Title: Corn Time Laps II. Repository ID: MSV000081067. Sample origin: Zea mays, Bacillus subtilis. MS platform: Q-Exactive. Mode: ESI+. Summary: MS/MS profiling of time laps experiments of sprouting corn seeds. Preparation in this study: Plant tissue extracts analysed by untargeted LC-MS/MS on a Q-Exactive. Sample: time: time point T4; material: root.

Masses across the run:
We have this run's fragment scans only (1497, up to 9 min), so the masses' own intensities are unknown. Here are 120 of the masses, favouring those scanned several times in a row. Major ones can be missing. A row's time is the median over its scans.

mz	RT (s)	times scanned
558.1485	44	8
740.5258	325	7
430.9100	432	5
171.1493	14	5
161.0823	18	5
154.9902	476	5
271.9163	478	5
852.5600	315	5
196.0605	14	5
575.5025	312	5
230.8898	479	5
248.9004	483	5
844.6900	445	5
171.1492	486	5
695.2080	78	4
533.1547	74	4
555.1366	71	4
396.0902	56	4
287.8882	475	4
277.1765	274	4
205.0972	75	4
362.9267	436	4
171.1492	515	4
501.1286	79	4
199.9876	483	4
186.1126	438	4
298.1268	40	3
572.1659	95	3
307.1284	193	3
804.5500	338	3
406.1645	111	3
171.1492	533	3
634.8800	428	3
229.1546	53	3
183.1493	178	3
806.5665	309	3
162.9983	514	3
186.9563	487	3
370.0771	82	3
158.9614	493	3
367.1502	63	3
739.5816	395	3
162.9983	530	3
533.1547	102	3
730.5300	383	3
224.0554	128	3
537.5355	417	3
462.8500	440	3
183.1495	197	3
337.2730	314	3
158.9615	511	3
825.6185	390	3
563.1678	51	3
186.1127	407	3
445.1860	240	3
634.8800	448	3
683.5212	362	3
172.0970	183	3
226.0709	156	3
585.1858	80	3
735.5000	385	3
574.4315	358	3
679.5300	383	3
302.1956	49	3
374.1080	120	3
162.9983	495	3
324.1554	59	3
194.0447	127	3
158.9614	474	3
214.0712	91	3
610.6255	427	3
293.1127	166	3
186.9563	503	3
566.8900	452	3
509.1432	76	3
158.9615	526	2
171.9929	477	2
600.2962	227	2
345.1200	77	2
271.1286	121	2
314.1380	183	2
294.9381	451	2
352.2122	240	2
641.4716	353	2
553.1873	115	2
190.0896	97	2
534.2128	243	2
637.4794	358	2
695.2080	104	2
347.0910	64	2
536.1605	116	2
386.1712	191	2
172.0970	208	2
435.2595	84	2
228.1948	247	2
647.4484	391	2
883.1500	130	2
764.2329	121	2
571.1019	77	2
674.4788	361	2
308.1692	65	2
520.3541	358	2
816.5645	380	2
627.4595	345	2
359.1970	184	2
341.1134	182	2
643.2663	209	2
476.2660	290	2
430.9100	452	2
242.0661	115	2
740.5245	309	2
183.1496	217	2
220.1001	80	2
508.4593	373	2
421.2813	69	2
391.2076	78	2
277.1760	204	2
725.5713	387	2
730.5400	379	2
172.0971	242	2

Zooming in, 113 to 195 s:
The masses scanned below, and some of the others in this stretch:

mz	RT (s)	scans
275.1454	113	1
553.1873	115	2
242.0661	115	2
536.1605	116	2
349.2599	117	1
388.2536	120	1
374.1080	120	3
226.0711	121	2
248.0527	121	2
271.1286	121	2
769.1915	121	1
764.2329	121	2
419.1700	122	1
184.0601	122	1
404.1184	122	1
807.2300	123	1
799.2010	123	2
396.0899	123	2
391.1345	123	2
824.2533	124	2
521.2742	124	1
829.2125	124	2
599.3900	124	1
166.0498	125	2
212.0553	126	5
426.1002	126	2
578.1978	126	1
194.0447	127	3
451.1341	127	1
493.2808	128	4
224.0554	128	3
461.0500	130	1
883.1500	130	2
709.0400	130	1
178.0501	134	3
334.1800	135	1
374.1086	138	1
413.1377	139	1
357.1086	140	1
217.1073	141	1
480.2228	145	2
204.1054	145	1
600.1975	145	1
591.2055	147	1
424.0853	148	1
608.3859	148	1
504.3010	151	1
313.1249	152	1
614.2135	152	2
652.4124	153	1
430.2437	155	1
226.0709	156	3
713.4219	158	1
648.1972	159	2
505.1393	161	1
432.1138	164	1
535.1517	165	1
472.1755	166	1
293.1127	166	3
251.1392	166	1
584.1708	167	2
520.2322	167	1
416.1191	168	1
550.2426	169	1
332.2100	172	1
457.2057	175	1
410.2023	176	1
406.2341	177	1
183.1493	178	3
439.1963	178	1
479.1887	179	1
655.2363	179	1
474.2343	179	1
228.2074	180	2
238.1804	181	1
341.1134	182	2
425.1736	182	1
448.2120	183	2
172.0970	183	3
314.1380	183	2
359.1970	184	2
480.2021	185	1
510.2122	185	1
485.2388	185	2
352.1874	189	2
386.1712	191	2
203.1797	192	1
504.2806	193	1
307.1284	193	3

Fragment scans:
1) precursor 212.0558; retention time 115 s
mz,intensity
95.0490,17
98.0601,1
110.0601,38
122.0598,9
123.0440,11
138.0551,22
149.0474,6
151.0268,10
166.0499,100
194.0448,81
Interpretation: Composition C9H10NO5+; not identified further. Likely class: Benzoxazines.
Annotated peaks:
- 95.0490 C6H7O+
- 110.0601 C6H8NO+
- 122.0598 C7H8NO+ (loss of C2H2O4)
- 123.0440 C7H7O2+ (loss of C2H3NO3)
- 138.0551 C7H8NO2+ (loss of C2H2O3)
- 151.0268 C7H5NO3+•
- 166.0499 C8H8NO3+ (loss of CH2O2)
- 194.0448 C9H8NO4+ (loss of H2O)

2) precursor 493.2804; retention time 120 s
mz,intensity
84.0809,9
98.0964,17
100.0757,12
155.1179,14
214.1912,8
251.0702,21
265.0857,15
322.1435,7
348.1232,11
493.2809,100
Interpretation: Tentatively O=C1C2c3cc(ccc3OC2c2ccc(O)cc2)C2CC(O)=NCCCN1CCCCNCCCN2 or a related isomer (C28H36N4O4, [M+H]+).
Structure candidates for C28H36N4O4 [M+H]+, most likely first:
- O=C1C2c3cc(ccc3OC2c2ccc(O)cc2)C2CC(O)=NCCCN1CCCCNCCCN2: 0.28
- O=C1CC2NCCCNCCCCN(CCCN1)C(=O)C=Cc1ccc(O)c(c1)Oc1ccc2cc1: 0.17
- O=C1CC2NCCCCNCCCN(CCCN1)C(=O)C1c3cc2ccc3OC1c1ccc(O)cc1: 0.05
- O=C1CC2NCCCNCCCCN(CCCN1)C(=O)C1c3c(cccc32)OC1c1ccc(O)cc1: 0.04
- not listed: 0.46
Annotated peaks:
- 84.0809 C5H10N+
- 98.0964 C6H12N+
- 100.0757 C5H10NO+
- 155.1179 C8H15N2O+
- 214.1912 C11H24N3O+
- 251.0702 C16H11O3+
- 265.0857 C17H13O3+
- 322.1435 C20H20NO3+
- 348.1232 C21H18NO4+
- 493.2809 C28H37N4O4+ (precursor)

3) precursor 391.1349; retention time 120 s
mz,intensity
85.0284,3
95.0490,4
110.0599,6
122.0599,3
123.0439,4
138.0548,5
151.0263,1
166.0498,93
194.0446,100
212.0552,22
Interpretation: [M+NH4]+ of C15H19NO10; probably DIMBOA + O-Hex, COc1ccc2c(c1)OC(OC1OC(CO)C(O)C(O)C1O)C(=O)N2O or a near isomer. Likely class: Organooxygen compounds.
Annotated peaks:
- 110.0599 C6H8NO+
- 123.0439 C7H7O2+
- 138.0548 C7H8NO2+
- 166.0498 C8H8NO3+
- 194.0446 C9H8NO4+
- 212.0552 C9H10NO5+

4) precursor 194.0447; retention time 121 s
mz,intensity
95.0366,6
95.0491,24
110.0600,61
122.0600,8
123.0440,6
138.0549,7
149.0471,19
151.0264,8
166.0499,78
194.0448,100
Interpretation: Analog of Coixol (COc1ccc2[nH]c(=O)oc2c1); mass difference +27.9949, +CO. Likely C9H7NO4, observed as [M+H]+. Treat the relationship as a lead only.
Annotated peaks:
- 95.0491 C6H7O+ (loss of C3HNO3)
- 110.0600 C6H8NO+ (loss of C3O3)
- 122.0600 C7H8NO+ (loss of C2O3)
- 123.0440 C7H7O2+ (loss of C2HNO2)
- 138.0549 C7H8NO2+ (loss of C2O2)
- 151.0264 C7H5NO3+•
- 166.0499 C8H8NO3+ (loss of CO)
- 194.0448 C9H8NO4+ (precursor)

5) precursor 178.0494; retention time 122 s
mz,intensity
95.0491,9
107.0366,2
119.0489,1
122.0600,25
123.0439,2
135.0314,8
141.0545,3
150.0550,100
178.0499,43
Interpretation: Composition C9H8NO3+; not identified further. May be an in-source fragment.
Annotated peaks:
- 95.0491 C6H7O+ (loss of C3HNO2)
- 122.0600 C7H8NO+ (loss of C2O2)
- 150.0550 C8H8NO2+ (loss of CO)
- 178.0499 C9H8NO3+ (precursor)

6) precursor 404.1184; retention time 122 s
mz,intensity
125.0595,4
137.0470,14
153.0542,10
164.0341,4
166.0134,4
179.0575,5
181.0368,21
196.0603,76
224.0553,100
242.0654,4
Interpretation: Tentatively COc1ccc2c(c1OC)OC(OC1OC(CO)C(O)C(O)C1O)C(=O)N2O or a related isomer (C16H21NO11, [M+H]+). Likely class: Organooxygen compounds.
Annotated peaks:
- 137.0470 C7H7NO2+•
- 153.0542 C8H9O3+
- 181.0368 C8H7NO4+•
- 196.0603 C9H10NO4+
- 224.0553 C10H10NO5+

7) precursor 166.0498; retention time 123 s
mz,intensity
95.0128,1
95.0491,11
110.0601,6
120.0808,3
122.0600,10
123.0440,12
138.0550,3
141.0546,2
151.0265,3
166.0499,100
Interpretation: Tentative: Coixol (C8H7NO3, [M+H]+), [nH]1c(=O)oc2cc(OC)ccc12, or a close isomer. Class: Benzoxazoles.
Annotated peaks:
- 95.0491 C6H7O+ (loss of C2HNO2)
- 110.0601 C6H8NO+ (loss of C2O2)
- 122.0600 C7H8NO+ (loss of CO2)
- 123.0440 C7H7O2+ (loss of HNCO)
- 138.0550 C7H8NO2+ (loss of CO)
- 151.0265 C7H5NO3+•
- 166.0499 C8H8NO3+ (precursor)

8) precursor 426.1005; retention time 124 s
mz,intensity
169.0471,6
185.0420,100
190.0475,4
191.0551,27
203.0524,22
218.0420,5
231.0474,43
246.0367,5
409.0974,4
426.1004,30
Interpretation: Elutes with scan 6, and together they fit one molecule, C16H21NO11, as [M+H]+ there and [M+Na]+ here. The ion is then C16H21NNaO11+.
Structure candidates for C16H21NO11 [M+Na]+, most likely first:
- COc1ccc2c(c1OC)OC(OC1OC(CO)C(O)C(O)C1O)C(=O)N2O: 0.46
- COc1ccc2c(c1)OC(O)(C1(O)C(O)OC(CO)C(O)C1O)C(=O)N2OC: 0.05
- COc1cc2c(cc1OC)N(O)C(=O)C(OC1OC(CO)C(O)C(O)C1O)O2 (in silico): 0.04
- COc1c(CO)ccc2c1OC(OC1OC(CO)C(O)C(O)C1O)C(=O)N2O: 0.04
- not listed: 0.41
Annotated peaks:
- 169.0471 C6H10NaO4+
- 185.0420 C6H10NaO5+
- 191.0551 C7H11O6+
- 203.0524 C6H12NaO6+
- 218.0420 C9H9NNaO4+
- 231.0474 C7H12NaO7+
- 246.0367 C10H9NNaO5+
- 426.1004 C16H21NNaO11+ (precursor)

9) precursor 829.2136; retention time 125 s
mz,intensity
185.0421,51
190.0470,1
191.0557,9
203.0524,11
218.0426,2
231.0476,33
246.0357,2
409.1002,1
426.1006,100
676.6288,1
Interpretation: Comes out with scan 6, and together they fit one molecule, C16H21NO11, as [M+H]+ there and [2M+Na]+ here. That would make the ion C32H42N2NaO22+.
Annotated peaks:
- 185.0421 C6H10NaO5+
- 191.0557 C7H11O6+
- 203.0524 C6H12NaO6+
- 231.0476 C7H12NaO7+

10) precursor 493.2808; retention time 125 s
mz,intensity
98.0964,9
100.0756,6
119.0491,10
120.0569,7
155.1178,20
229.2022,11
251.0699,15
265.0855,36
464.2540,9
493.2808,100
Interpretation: Tentatively O=C1C2c3cc(ccc3OC2c2ccc(O)cc2)C2CC(O)=NCCCN1CCCCNCCCN2 or a related isomer (C28H36N4O4, [M+H]+). Likely class: 2-arylbenzofuran flavonoids.
Structure candidates for C28H36N4O4 [M+H]+, most likely first:
- O=C1C2c3cc(ccc3OC2c2ccc(O)cc2)C2CC(O)=NCCCN1CCCCNCCCN2: 0.35
- O=C1CC2NCCCNCCCCN(CCCN1)C(=O)C=Cc1ccc(O)c(c1)Oc1ccc2cc1: 0.12
- O=C1CC2NCCCNCCCCN(CCCN1)C(=O)C1c3c(cccc32)OC1c1ccc(O)cc1: 0.11
- O=C1CC2NCCCCNCCCN(CCCN1)C(=O)C1c3cc2ccc3OC1c1ccc(O)cc1: 0.06
- not listed: 0.36
Annotated peaks:
- 98.0964 C6H12N+
- 100.0756 C5H10NO+
- 119.0491 C8H7O+
- 120.0569 C8H8O+•
- 155.1178 C8H15N2O+
- 229.2022 C11H25N4O+
- 251.0699 C16H11O3+
- 265.0855 C17H13O3+
- 464.2540 C27H34N3O4+ (loss of CH3N)
- 493.2808 C28H37N4O4+ (precursor)

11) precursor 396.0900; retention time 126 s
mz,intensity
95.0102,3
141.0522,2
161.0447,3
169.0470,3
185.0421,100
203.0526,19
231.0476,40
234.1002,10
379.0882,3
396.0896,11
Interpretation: Comes out with scan 3, and the two masses fit one molecule, C15H19NO10, as [M+NH4]+ there and [M+Na]+ here. [M+Na]+ of C15H19NO10; probably DIMBOA + O-Hex, COc1ccc2c(c1)OC(OC1OC(CO)C(O)C(O)C1O)C(=O)N2O or a near isomer.
Annotated peaks:
- 185.0421 C6H10NaO5+
- 203.0526 C6H12NaO6+
- 231.0476 C7H12NaO7+
- 396.0896 C15H19NNaO10+ (precursor)

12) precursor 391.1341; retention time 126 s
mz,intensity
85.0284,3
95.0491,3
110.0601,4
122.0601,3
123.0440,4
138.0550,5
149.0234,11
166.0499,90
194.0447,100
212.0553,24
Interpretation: [M+NH4]+ of C15H19NO10; probably DIMBOA + O-Hex, COc1ccc2c(c1)OC(OC1OC(CO)C(O)C(O)C1O)C(=O)N2O or a near isomer. Likely class: Organooxygen compounds.
Annotated peaks:
- 110.0601 C6H8NO+
- 138.0550 C7H8NO2+
- 149.0234 C8H5O3+
- 166.0499 C8H8NO3+
- 194.0447 C9H8NO4+
- 212.0553 C9H10NO5+

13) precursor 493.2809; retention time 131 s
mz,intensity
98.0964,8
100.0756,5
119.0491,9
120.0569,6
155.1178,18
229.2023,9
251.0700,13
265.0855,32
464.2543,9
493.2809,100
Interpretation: Tentatively O=C1C2c3cc(ccc3OC2c2ccc(O)cc2)C2CC(O)=NCCCN1CCCCNCCCN2 or a related isomer (C28H36N4O4, [M+H]+). Likely class: 2-arylbenzofuran flavonoids.
Structure candidates for C28H36N4O4 [M+H]+, most likely first:
- O=C1C2c3cc(ccc3OC2c2ccc(O)cc2)C2CC(O)=NCCCN1CCCCNCCCN2: 0.35
- O=C1CC2NCCCNCCCCN(CCCN1)C(=O)C=Cc1ccc(O)c(c1)Oc1ccc2cc1: 0.12
- O=C1CC2NCCCNCCCCN(CCCN1)C(=O)C1c3c(cccc32)OC1c1ccc(O)cc1: 0.11
- O=C1CC2NCCCCNCCCN(CCCN1)C(=O)C1c3cc2ccc3OC1c1ccc(O)cc1: 0.06
- not listed: 0.36
Annotated peaks:
- 98.0964 C6H12N+
- 100.0756 C5H10NO+
- 119.0491 C8H7O+
- 120.0569 C8H8O+•
- 155.1178 C8H15N2O+
- 229.2023 C11H25N4O+
- 251.0700 C16H11O3+
- 265.0855 C17H13O3+
- 464.2543 C27H34N3O4+ (loss of CH3N)
- 493.2809 C28H37N4O4+ (precursor)

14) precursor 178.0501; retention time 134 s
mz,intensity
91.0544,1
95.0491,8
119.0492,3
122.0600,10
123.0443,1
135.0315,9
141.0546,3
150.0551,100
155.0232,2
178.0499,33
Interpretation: C9H8NO3+; most likely C9H7NO3 as [M+H]+. No structure assigned.
Structure candidates for C9H7NO3 [M+H]+, most likely first:
- 5-Methoxyisatin, COc1ccc2c(c1)C(=O)C(=O)N2: 0.18
- not listed: 0.82
Annotated peaks:
- 95.0491 C6H7O+ (loss of C3HNO2)
- 122.0600 C7H8NO+ (loss of C2O2)
- 150.0551 C8H8NO2+ (loss of CO)
- 178.0499 C9H8NO3+ (precursor)

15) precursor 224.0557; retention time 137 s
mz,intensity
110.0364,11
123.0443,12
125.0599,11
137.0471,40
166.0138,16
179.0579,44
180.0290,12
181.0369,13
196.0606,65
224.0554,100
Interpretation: Composition C10H10NO5+; not identified further.
Annotated peaks:
- 110.0364 C6H6O2+•
- 123.0443 C7H7O2+
- 125.0599 C7H9O2+ (loss of C3HNO3)
- 137.0471 C7H7NO2+•
- 166.0138 C7H4NO4+ (loss of C3H6O)
- 179.0579 C9H9NO3+•
- 180.0290 C8H6NO4+ (loss of C2H4O)
- 181.0369 C8H7NO4+•
- 196.0606 C9H10NO4+ (loss of CO)
- 224.0554 C10H10NO5+ (precursor)

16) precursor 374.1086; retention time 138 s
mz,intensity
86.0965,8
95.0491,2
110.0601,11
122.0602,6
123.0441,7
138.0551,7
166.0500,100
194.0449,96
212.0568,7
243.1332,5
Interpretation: Formula C15H19NO10, ion [M+H]+. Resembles DIMBOA + O-Hex (COc1ccc2c(c1)OC(OC1OC(CO)C(O)C(O)C1O)C(=O)N2O) but not peak for peak; possibly an isomer. Compound class: Organic oxygen compounds / Organooxygen compounds.
Annotated peaks:
- 95.0491 C6H7O+
- 110.0601 C6H8NO+
- 122.0602 C7H8NO+
- 138.0551 C7H8NO2+
- 166.0500 C8H8NO3+
- 194.0449 C9H8NO4+

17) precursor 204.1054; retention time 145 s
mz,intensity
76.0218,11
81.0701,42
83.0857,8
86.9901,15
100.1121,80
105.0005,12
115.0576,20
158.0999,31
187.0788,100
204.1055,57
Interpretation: Composition C9H18NO2S+; not identified further. Likely class: Carboxylic acids and derivatives.
Annotated peaks:
- 76.0218 C2H6NS+
- 81.0701 C6H9+
- 83.0857 C6H11+
- 86.9901 C3H3OS+
- 100.1121 C6H14N+
- 105.0005 C3H5O2S+ (loss of C6H13N)
- 115.0576 C6H11S+ (loss of C3H7NO2)
- 158.0999 C8H16NS+ (loss of CH2O2)
- 187.0788 C9H15O2S+ (loss of NH3)
- 204.1055 C9H18NO2S+ (precursor)

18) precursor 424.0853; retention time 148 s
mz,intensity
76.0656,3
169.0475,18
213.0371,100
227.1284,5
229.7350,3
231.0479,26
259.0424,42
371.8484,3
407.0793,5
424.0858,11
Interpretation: C16H19NNaO11+; most likely C16H19NO11 as [M+Na]+. No structure assigned. This ion alone may not settle the call.
Annotated peaks:
- 169.0475 C6H10NaO4+
- 213.0371 C7H10NaO6+
- 231.0479 C7H12NaO7+
- 259.0424 C8H12NaO8+
- 424.0858 C16H19NNaO11+ (precursor)

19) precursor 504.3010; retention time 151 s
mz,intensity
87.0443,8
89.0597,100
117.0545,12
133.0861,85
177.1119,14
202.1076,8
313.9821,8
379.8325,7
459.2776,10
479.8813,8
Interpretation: C21H46NO12+; most likely C21H42O12 as [M+NH4]+. No structure assigned. Likely class: Carboxylic acids and derivatives.
Structure candidates for C21H42O12 [M+NH4]+, most likely first:
- O=C(O)CCOCCOCCOCCOCCOCCOCCOCCOCCOCCO: 0.14
- COC(=O)COCCOCCOCCOCCOCCOCCOCCOCCOCCO: 0.07
- not listed: 0.79
Annotated peaks:
- 87.0443 C4H7O2+
- 89.0597 C4H9O2+
- 117.0545 C5H9O3+
- 133.0861 C6H13O3+
- 177.1119 C8H17O4+
- 202.1076 C9H16NO4+
- 459.2776 C20H43O11+ (loss of CH3NO)

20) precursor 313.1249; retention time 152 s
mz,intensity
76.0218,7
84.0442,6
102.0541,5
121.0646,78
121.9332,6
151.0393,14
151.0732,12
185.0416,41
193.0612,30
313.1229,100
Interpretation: Precursor loses C6H10O5 to 151.0732. Small ions: 102.0541 C4H8NO2+, 84.0442 C4H6NO+.

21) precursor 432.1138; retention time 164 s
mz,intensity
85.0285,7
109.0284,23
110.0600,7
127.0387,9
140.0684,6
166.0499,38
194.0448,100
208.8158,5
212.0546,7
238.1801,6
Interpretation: Ion formula probably C17H22NO12+.
Annotated peaks:
- 85.0285 C4H5O2+
- 109.0284 C6H5O2+
- 110.0600 C6H8NO+
- 127.0387 C6H7O3+
- 166.0499 C8H8NO3+
- 194.0448 C9H8NO4+
- 212.0546 C9H10NO5+

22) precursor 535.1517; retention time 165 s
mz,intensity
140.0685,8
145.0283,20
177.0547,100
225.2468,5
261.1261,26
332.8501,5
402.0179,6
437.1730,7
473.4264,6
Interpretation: Formula candidates: C26H28N2NaO7S+, score 0.09.

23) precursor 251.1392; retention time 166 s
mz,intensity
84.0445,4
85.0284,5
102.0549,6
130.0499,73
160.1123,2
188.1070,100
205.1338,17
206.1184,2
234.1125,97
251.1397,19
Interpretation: C13H19N2O3+; most likely C13H18N2O3 as [M+H]+. No structure assigned. Likely class: Carboxylic acids and derivatives.
Structure candidates for C13H18N2O3 [M+H]+, most likely first:
- Cc1cccc(C)c1NC(CCC(N)=O)C(=O)O (in silico): 0.15
- 5-amino-5-oxo-2-(2-phenylethylamino)pentanoic acid, NC(=O)CCC(NCCc1ccccc1)C(=O)O: 0.07
- not listed: 0.78
Annotated peaks:
- 85.0284 C4H5O2+
- 102.0549 C4H8NO2+
- 130.0499 C5H8NO3+
- 188.1070 C12H14NO+ (loss of CH5NO2)
- 205.1338 C12H17N2O+ (loss of CH2O2)
- 234.1125 C13H16NO3+ (loss of NH3)
- 251.1397 C13H19N2O3+ (precursor)

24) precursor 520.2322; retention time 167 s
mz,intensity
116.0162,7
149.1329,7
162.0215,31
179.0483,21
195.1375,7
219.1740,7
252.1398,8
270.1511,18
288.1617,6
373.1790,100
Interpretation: C22H38N3O9S+; most likely C22H37N3O9S as [M+H]+. No structure assigned. Likely class: Carboxylic acids and derivatives.
Annotated peaks:
- 116.0162 C4H6NOS+
- 149.1329 C11H17+
- 162.0215 C5H8NO3S+
- 195.1375 C12H19O2+
- 219.1740 C15H23O+
- 270.1511 C14H24NO2S+
- 288.1617 C14H26NO3S+
- 373.1790 C17H29N2O5S+

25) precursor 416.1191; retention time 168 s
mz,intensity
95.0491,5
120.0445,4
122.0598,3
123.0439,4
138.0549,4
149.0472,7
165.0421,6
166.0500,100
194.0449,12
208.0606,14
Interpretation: C17H22NO11+; most likely C17H21NO11 as [M+H]+. No structure assigned.
Annotated peaks:
- 95.0491 C6H7O+
- 120.0445 C7H6NO+
- 123.0439 C7H7O2+
- 166.0500 C8H8NO3+
- 194.0449 C9H8NO4+
- 208.0606 C10H10NO4+

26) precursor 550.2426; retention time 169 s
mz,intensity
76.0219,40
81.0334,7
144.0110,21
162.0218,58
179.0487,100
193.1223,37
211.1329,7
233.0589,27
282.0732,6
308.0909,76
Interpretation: C23H40N3O10S+; most likely C23H39N3O10S as [M+H]+. No structure assigned. Likely class: Carboxylic acids and derivatives.
Annotated peaks:
- 76.0219 C2H6NS+
- 81.0334 C5H5O+
- 144.0110 C5H6NO2S+
- 162.0218 C5H8NO3S+
- 193.1223 C12H17O2+
- 211.1329 C12H19O3+
- 308.0909 C10H18N3O6S+

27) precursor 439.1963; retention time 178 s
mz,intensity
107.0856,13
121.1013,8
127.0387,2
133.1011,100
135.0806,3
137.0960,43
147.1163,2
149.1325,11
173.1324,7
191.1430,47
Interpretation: Composition C22H31O9+; not identified further.
Annotated peaks:
- 107.0856 C8H11+
- 121.1013 C9H13+
- 133.1011 C10H13+
- 137.0960 C9H13O+
- 149.1325 C11H17+
- 173.1324 C13H17+
- 191.1430 C13H19O+

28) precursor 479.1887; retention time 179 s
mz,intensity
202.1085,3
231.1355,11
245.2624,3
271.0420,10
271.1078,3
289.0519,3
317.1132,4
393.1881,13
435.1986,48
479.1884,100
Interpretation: C22H32NaO10+; most likely C22H32O10 as [M+Na]+. No structure assigned.
Structure candidates for C22H32O10 [M+Na]+, most likely first:
- CC1=CC(=O)CC(C)(C)C1C=CC(C)OC1OC(COC(=O)CC(=O)O)C(O)C(O)C1O (in silico): 0.16
- not listed: 0.84
Annotated peaks:
- 231.1355 C13H20NaO2+
- 271.0420 C9H12NaO8+
- 289.0519 C9H14NaO9+
- 393.1881 C19H30NaO7+ (loss of C3H2O3)
- 435.1986 C21H32NaO8+ (loss of CO2)
- 479.1884 C22H32NaO10+ (precursor)

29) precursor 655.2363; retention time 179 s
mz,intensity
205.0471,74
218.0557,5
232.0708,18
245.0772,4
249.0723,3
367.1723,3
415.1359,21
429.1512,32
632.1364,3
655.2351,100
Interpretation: C32H40NaO13+; most likely C32H40O13 as [M+Na]+. No structure assigned.
Structure candidates for C32H40O13 [M+Na]+, most likely first:
- COc1cc(C(O)C(CO)Oc2c(OC)cc(C(O)C(CO)Oc3c(OC)cc(C=CCO)cc3OC)cc2OC)ccc1O (in silico): 0.08
- COc1cc(C(O)C(CO)Oc2c(OC)cc(C=CCO)cc2OC)ccc1OC(CO)C(O)c1cc(OC)c(O)c(OC)c1 (in silico): 0.03
- not listed: 0.89
Annotated peaks:
- 205.0471 C9H10NaO4+
- 232.0708 C11H13NaO4+•
- 245.0772 C12H14NaO4+
- 249.0723 C11H14NaO5+
- 367.1723 C17H28NaO7+
- 415.1359 C20H24NaO8+
- 429.1512 C21H26NaO8+
- 655.2351 C32H40NaO13+ (precursor)

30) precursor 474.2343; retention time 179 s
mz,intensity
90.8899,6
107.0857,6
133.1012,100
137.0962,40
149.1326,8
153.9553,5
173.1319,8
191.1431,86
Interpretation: Comes out with scan 28, and the two masses fit one molecule, C22H32O10, as [M+Na]+ there and [M+NH4]+ here. The ion is then C22H36NO10+.
Structure candidates for C22H32O10 [M+NH4]+, most likely first:
- CC1=CC(=O)CC(C)(C)C1C=CC(C)OC1OC(COC(=O)CC(=O)O)C(O)C(O)C1O (in silico): 0.18
- not listed: 0.82
Annotated peaks:
- 107.0857 C8H11+
- 133.1012 C10H13+
- 137.0962 C9H13O+
- 149.1326 C11H17+
- 173.1319 C13H17+
- 191.1431 C13H19O+

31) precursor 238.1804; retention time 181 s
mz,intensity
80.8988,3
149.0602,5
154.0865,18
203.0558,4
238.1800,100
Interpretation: C14H24NO2+; most likely C14H23NO2 as [M+H]+. No structure assigned.
Annotated peaks:
- 154.0865 C8H12NO2+ (loss of C6H12)
- 238.1800 C14H24NO2+ (precursor)

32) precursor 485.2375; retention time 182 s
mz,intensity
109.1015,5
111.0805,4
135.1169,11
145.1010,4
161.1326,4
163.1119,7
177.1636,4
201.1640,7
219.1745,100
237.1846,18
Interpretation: Composition C24H37O10+; not identified further. Likely class: Prenol lipids.
Annotated peaks:
- 109.1015 C8H13+
- 111.0805 C7H11O+
- 135.1169 C10H15+
- 163.1119 C11H15O+
- 177.1636 C13H21+
- 201.1640 C15H21+
- 219.1745 C15H23O+
- 237.1846 C15H25O2+

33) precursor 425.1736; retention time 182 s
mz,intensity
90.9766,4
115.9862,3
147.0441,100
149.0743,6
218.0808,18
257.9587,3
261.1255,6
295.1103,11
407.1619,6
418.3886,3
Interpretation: C20H29N2O6S+; most likely C20H28N2O6S as [M+H]+. No structure assigned.
Structure candidates for C20H28N2O6S [M+H]+, most likely first:
- CC(C)(CO)C(O)C(=O)NCCC(=O)NCCSC(=O)C=Cc1ccc(O)cc1 (in silico): 0.17
- not listed: 0.83
Annotated peaks:
- 147.0441 C9H7O2+
- 149.0743 C5H13N2OS+
- 218.0808 C12H12NO3+
- 261.1255 C11H21N2O3S+
- 295.1103 C14H19N2O3S+
- 407.1619 C20H27N2O5S+ (loss of H2O)

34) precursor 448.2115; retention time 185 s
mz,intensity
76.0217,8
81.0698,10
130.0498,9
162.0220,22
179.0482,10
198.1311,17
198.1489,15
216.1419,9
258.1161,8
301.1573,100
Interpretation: C19H34N3O7S+; most likely C19H33N3O7S as [M+H]+. No structure assigned. Likely class: Carboxylic acids and derivatives.
Structure candidates for C19H33N3O7S [M+H]+, most likely first:
- CCCCCCC(CC=O)SCC(NC(=O)CCC(N)C(=O)O)C(=O)NCC(=O)O: 0.42
- CCCCCCCC(C=O)SCC(NC(=O)CCC(N)C(=O)O)C(=O)NCC(=O)O (in silico): 0.04
- not listed: 0.54
Annotated peaks:
- 76.0217 C2H6NS+
- 81.0698 C6H9+
- 130.0498 C5H8NO3+
- 162.0220 C5H8NO3S+
- 198.1311 C11H20NS+
- 198.1489 C11H20NO2+
- 216.1419 C11H22NOS+
- 258.1161 C12H20NO3S+
- 301.1573 C14H25N2O3S+

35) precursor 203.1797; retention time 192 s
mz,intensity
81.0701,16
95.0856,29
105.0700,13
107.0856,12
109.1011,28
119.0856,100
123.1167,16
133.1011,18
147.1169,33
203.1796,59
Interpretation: Composition C15H23+; not identified further.
Annotated peaks:
- 81.0701 C6H9+
- 95.0856 C7H11+
- 105.0700 C8H9+ (loss of C7H14)
- 107.0856 C8H11+ (loss of C7H12)
- 109.1011 C8H13+ (loss of C7H10)
- 119.0856 C9H11+ (loss of C6H12)
- 123.1167 C9H15+ (loss of C6H8)
- 133.1011 C10H13+ (loss of C5H10)
- 147.1169 C11H15+ (loss of C4H8)
- 203.1796 C15H23+ (precursor)

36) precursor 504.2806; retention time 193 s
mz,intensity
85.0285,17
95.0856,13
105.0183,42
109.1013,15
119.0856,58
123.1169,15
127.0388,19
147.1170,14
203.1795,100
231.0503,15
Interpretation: C24H42NO10+; most likely C24H38O10 as [M+NH4]+. No structure assigned. Likely class: Prenol lipids.
Annotated peaks:
- 85.0285 C4H5O2+
- 95.0856 C7H11+
- 105.0183 C3H5O4+
- 109.1013 C8H13+
- 119.0856 C9H11+
- 123.1169 C9H15+
- 127.0388 C6H7O3+
- 147.1170 C11H15+
- 203.1795 C15H23+
- 231.0503 C9H11O7+

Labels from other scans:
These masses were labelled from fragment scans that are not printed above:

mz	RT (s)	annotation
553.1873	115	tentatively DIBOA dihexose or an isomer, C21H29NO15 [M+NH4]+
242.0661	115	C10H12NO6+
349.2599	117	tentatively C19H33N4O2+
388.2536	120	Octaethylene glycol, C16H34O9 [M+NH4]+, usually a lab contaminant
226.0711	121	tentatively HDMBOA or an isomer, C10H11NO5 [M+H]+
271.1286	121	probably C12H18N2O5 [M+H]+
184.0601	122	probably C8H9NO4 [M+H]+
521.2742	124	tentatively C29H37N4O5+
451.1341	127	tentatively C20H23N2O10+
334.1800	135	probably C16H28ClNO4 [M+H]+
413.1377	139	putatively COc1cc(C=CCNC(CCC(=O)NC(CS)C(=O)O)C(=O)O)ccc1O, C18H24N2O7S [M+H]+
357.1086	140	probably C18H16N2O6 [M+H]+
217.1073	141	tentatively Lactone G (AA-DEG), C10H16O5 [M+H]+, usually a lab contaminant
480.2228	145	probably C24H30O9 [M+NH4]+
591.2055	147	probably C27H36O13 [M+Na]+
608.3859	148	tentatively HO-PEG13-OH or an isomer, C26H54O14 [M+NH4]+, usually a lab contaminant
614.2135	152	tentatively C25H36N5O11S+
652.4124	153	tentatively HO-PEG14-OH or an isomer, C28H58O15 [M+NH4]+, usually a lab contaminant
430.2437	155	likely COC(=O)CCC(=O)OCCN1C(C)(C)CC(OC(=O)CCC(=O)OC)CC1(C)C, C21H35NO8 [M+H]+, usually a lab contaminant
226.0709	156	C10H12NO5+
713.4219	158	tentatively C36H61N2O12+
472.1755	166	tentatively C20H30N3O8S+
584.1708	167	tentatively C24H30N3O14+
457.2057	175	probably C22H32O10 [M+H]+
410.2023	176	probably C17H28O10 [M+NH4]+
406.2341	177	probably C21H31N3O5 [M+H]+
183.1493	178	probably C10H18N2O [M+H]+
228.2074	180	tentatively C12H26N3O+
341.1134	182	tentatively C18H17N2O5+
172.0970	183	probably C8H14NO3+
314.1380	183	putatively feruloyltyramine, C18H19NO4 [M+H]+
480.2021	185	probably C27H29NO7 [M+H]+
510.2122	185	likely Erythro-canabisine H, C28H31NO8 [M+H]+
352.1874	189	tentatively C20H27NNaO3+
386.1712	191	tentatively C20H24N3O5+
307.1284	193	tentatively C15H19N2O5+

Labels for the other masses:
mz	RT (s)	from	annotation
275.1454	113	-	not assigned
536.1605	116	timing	probably [M+H]+ of the molecule that gives 553.1873 (tentatively DIBOA dihexose or an isomer)
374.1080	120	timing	probably [M+H]+ of the molecule that gives 391.1345 (likely DIMBOA + O-Hex or an isomer)
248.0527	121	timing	probably [M+Na]+ of the molecule that gives 226.0711 (tentatively HDMBOA or an isomer)
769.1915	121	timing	probably [2M+Na]+ of the molecule that gives 391.1345 (likely DIMBOA + O-Hex or an isomer)
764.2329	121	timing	probably [2M+NH4]+ of the molecule that gives 391.1345 (likely DIMBOA + O-Hex or an isomer)
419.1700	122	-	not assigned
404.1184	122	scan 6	tentatively COc1ccc2c(c1OC)OC(OC1OC(CO)C(O)C(O)C1O)C(=O)N2O or an isomer, C16H21NO11 [M+H]+
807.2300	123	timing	probably [2M+H]+ of the molecule that gives 404.1184 (C16H21NO11)
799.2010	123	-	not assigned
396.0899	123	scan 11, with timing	probably [M+Na]+ of the molecule that gives 391.1345 (likely DIMBOA + O-Hex or an isomer)
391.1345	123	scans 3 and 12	likely DIMBOA + O-Hex or an isomer, C15H19NO10 [M+NH4]+
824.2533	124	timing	probably [2M+NH4]+ of the molecule that gives 404.1184 (C16H21NO11)
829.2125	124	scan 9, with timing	probably [2M+Na]+ of the molecule that gives 404.1184 (C16H21NO11)
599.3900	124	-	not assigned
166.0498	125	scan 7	tentatively Coixol or an isomer, C8H7NO3 [M+H]+
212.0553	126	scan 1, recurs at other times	C9H10NO5+ (perhaps background, or a peak's tail)
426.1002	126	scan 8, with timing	probably [M+Na]+ of the molecule that gives 404.1184 (C16H21NO11)
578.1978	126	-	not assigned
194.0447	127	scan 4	probably C9H7NO4 [M+H]+
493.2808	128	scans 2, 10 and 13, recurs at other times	tentatively O=C1C2c3cc(ccc3OC2c2ccc(O)cc2)C2CC(O)=NCCCN1CCCCNCCCN2 or an isomer, C28H36N4O4 [M+H]+ (perhaps background, or a peak's tail)
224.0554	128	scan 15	C10H10NO5+
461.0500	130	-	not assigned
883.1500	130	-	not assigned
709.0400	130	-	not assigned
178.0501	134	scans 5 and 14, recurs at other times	probably C9H7NO3 [M+H]+ (perhaps background, or a peak's tail)
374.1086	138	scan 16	tentatively DIMBOA + O-Hex or an isomer, C15H19NO10 [M+H]+
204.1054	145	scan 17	C9H18NO2S+
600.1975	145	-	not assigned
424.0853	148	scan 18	probably C16H19NO11 [M+Na]+
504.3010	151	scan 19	probably C21H42O12 [M+NH4]+
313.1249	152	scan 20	not assigned
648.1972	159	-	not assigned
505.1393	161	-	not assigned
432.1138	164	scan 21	tentatively C17H22NO12+
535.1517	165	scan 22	not assigned
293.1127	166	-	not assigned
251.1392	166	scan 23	probably C13H18N2O3 [M+H]+
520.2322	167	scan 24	probably C22H37N3O9S [M+H]+
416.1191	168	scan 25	probably C17H21NO11 [M+H]+
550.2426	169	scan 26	probably C23H39N3O10S [M+H]+
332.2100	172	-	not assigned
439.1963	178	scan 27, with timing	probably [M+H-H2O]+ of the molecule that gives 474.2343 (C22H32O10)
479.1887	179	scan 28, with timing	probably [M+Na]+ of the molecule that gives 474.2343 (C22H32O10)
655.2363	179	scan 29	probably C32H40O13 [M+Na]+
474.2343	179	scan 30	probably C22H32O10 [M+NH4]+
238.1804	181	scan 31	probably C14H23NO2 [M+H]+
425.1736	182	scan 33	probably C20H28N2O6S [M+H]+
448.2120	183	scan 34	probably C19H33N3O7S [M+H]+
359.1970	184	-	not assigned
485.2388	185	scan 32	C24H37O10+
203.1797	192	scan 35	C15H23+
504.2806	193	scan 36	probably C24H38O10 [M+NH4]+

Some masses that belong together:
- At 115 s, 2 masses probably come from one molecule, tentatively DIBOA dihexose or an isomer (C21H29NO15): 553.1873 [M+NH4]+ and 536.1605 [M+H]+.
- At 121 s, 2 masses probably come from one molecule, tentatively HDMBOA or an isomer (C10H11NO5): 226.0711 [M+H]+ and 248.0527 [M+Na]+.
- At 122 s, 5 masses probably come from one molecule, tentatively COc1ccc2c(c1OC)OC(OC1OC(CO)C(O)C(O)C1O)C(=O)N2O or an isomer (C16H21NO11): 404.1184 [M+H]+, 426.1002 [M+Na]+, 807.2300 [2M+H]+, 829.2125 [2M+Na]+ and 824.2533 [2M+NH4]+.
- At 123 s, 5 masses probably come from one molecule, likely DIMBOA + O-Hex or an isomer (C15H19NO10): 391.1345 [M+NH4]+, 374.1080 [M+H]+, 396.0899 [M+Na]+, 769.1915 [2M+Na]+ and 764.2329 [2M+NH4]+.
- At 179 s, 3 masses probably come from one molecule, C22H32O10: 474.2343 [M+NH4]+, 479.1887 [M+Na]+ and 439.1963 [M+H-H2O]+.